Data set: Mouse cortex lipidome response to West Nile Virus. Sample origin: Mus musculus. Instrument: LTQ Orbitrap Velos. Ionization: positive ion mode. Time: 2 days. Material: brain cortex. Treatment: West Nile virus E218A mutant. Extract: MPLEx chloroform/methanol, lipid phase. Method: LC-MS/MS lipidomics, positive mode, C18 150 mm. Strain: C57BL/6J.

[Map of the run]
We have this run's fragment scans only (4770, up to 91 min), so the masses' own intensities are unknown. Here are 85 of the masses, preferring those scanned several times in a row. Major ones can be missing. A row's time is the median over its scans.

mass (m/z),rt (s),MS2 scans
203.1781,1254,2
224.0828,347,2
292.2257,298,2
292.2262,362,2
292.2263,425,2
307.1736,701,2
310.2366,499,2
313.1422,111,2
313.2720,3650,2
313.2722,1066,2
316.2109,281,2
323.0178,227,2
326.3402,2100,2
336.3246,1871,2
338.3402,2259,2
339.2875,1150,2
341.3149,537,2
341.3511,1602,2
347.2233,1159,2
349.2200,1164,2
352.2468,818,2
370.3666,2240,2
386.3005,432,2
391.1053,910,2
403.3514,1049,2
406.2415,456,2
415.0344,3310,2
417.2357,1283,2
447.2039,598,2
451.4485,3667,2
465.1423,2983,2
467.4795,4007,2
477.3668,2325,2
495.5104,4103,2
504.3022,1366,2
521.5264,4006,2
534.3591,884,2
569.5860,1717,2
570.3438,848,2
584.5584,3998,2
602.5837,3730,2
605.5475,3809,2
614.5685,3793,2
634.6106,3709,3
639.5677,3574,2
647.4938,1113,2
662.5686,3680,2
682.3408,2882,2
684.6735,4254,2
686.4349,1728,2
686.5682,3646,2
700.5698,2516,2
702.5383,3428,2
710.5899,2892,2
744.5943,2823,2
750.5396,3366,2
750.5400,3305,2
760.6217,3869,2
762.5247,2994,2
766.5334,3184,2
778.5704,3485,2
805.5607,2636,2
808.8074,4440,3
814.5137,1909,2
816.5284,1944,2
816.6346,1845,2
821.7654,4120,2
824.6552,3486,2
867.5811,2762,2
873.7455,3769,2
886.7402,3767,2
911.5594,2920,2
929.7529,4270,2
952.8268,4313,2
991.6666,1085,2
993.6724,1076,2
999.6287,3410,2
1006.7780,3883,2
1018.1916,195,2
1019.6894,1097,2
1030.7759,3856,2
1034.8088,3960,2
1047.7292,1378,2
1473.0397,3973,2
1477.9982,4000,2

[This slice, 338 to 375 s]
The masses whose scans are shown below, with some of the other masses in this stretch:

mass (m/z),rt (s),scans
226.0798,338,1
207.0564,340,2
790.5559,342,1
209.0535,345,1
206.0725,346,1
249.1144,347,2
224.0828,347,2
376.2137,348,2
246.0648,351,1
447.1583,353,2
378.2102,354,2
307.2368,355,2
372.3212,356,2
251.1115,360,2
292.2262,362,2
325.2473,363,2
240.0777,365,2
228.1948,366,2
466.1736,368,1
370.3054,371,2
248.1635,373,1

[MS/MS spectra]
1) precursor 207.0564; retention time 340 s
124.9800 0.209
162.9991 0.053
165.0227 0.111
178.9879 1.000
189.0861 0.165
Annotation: Composition C12H12ClO+; not identified further. This scan alone may not settle the call. Much of the strong signal is not assigned to this ion.

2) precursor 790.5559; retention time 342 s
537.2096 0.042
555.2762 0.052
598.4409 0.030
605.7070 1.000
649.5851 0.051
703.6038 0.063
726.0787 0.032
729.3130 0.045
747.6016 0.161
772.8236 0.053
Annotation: Best ion formula, uncertain: C42H81NO10P+. Much of the strong signal is not assigned to this ion.

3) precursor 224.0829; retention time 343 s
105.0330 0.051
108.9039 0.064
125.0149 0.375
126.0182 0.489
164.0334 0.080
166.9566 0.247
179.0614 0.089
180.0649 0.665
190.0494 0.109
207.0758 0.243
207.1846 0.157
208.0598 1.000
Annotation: Best ion formula, uncertain: C12H15ClNO+. Much of the strong signal is not assigned to this ion.

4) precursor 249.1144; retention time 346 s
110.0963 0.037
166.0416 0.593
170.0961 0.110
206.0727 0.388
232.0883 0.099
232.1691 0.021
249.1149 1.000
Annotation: Composition C14H18ClN2+; not identified further.

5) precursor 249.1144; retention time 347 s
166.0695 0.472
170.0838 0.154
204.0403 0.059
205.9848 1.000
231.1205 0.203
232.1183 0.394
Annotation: Composition C14H18ClN2+; not identified further. This scan alone may not settle the call. Much of the strong signal is not assigned to this ion.

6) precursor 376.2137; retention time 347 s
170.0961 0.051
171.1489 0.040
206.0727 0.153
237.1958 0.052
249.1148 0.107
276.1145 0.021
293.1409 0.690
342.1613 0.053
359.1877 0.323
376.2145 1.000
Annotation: Precursor loses NH3 to 359.1877. C21H31ClN3O+; most likely C21H30ClN3O as [M+H]+. No structure assigned.

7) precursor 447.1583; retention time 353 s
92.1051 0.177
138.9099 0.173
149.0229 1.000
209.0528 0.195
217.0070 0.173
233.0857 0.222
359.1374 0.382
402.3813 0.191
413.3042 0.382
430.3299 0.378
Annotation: Best ion formula, uncertain: C24H29Cl2N2O2+. Another ion of the same compound would help confirm this.

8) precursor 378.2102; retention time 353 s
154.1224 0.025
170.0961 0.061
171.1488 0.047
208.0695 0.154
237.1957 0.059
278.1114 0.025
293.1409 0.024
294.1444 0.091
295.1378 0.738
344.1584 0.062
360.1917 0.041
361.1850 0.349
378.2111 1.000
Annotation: Precursor loses NH3 to 361.1850. Small ions: 171.1488 C9H19N2O+, 170.0961 C12H12N+. Candidate ion formulas, none certain: C16H29N5NaO4+ 0.13.

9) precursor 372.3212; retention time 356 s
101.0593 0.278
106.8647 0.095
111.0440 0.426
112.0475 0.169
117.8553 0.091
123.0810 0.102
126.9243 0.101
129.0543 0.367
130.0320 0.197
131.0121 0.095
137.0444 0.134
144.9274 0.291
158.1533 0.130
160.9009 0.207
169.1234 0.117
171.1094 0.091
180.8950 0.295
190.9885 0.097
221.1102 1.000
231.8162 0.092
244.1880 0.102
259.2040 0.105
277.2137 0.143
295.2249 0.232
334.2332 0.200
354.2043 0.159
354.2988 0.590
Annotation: Small ions: 129.0543 C6H9O3+, 111.0440 C6H7O2+.

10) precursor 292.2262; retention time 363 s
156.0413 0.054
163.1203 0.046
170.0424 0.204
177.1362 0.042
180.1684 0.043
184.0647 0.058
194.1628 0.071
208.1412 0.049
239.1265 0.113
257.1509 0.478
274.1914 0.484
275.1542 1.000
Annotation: Best ion formula, uncertain: C18H30NO2+. Much of the strong signal is not assigned to this ion.

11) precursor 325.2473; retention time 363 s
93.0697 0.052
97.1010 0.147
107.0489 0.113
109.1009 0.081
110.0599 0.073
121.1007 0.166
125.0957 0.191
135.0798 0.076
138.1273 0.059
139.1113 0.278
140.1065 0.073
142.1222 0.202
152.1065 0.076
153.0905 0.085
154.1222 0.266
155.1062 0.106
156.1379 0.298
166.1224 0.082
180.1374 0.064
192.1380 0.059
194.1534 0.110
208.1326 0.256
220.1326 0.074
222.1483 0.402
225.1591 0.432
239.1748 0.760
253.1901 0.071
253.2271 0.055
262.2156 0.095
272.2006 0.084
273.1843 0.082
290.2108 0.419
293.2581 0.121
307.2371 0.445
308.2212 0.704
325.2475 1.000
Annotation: Composition C18H33N2O3+; not identified further.

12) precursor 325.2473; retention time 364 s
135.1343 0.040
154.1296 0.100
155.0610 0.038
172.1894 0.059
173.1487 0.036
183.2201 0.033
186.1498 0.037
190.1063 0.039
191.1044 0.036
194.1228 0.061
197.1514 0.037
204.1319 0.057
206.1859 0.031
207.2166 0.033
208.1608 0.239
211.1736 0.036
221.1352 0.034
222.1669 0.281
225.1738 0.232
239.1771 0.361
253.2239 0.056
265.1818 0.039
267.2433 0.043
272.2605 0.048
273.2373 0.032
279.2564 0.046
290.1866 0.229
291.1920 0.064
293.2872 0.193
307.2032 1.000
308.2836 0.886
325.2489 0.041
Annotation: Composition C18H33N2O3+; not identified further. This scan alone may not settle the call. Much of the strong signal is not assigned to this ion.

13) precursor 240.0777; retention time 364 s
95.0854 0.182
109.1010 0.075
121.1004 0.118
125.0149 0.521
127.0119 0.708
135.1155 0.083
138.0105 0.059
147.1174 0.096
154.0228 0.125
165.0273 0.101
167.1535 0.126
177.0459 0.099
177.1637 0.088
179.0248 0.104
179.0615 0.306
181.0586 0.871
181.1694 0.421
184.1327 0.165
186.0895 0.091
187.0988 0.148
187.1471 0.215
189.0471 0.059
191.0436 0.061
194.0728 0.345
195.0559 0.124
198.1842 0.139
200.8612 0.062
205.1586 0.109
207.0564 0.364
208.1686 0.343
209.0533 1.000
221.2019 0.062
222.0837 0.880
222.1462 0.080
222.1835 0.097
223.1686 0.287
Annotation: Precursor loses CH3NO to 195.0559, CH2O2 to 194.0728. C12H15ClNO2+; most likely C12H14ClNO2 as [M+H]+. No structure assigned.

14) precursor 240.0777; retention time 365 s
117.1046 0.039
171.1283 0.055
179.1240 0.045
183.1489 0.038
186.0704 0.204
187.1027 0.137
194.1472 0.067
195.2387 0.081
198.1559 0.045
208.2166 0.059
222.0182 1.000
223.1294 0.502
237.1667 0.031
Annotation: Best ion formula, uncertain: C12H15ClNO2+. This scan alone may not settle the call. Much of the strong signal is not assigned to this ion.

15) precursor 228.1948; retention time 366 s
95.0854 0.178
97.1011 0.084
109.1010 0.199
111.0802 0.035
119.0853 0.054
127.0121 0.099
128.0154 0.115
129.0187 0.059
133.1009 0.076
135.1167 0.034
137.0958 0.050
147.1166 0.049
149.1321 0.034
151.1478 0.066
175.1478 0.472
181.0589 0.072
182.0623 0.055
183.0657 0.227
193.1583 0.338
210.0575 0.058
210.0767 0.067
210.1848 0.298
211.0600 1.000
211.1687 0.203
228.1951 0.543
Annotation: Precursor loses NH3 to 211.1687, H2O to 210.1848, H2O + NH3 to 193.1583. Composition C13H26NO2+; not identified further.
Chance of each structure for C13H25NO2 [M+H]+:
- 13-aminotridec-8-enoic acid, NCCCCC=CCCCCCCC(=O)O: 0.16
- something else: 0.84

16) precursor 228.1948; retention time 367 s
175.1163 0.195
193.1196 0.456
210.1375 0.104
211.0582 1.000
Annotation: Best ion formula, uncertain: C13H26NO2+. Much of the strong signal is not assigned to this ion.

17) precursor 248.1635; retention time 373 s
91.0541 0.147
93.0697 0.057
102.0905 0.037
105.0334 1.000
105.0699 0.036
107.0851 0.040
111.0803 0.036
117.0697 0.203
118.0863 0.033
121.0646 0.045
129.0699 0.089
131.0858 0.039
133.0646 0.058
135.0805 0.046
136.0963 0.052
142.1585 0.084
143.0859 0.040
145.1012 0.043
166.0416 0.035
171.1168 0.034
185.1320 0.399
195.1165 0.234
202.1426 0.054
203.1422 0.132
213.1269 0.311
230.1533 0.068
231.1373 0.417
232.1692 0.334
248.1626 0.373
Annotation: Composition C15H22NO2+; not identified further.

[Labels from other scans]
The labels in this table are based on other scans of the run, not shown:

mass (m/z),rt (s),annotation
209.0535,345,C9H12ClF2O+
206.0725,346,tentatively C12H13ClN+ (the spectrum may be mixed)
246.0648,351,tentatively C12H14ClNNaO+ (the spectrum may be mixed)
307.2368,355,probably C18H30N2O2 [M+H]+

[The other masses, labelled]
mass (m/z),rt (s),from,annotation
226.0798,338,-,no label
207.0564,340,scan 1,probably C12H12ClO+ (the spectrum may be mixed)
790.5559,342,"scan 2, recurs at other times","tentatively C42H81NO10P+ (the spectrum may be mixed) (perhaps background, or a peak's tail)"
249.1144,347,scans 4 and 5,C14H18ClN2+
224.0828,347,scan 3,tentatively C12H15ClNO+ (the spectrum may be mixed)
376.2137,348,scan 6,probably C21H30ClN3O [M+H]+
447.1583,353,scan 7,tentatively C24H29Cl2N2O2+
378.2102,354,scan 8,no label
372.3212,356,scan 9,no label
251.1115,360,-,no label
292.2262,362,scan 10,tentatively C18H30NO2+ (the spectrum may be mixed)
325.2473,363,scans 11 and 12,C18H33N2O3+
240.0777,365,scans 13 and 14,probably C12H14ClNO2 [M+H]+
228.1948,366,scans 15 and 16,C13H26NO2+
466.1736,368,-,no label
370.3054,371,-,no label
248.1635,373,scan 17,C15H22NO2+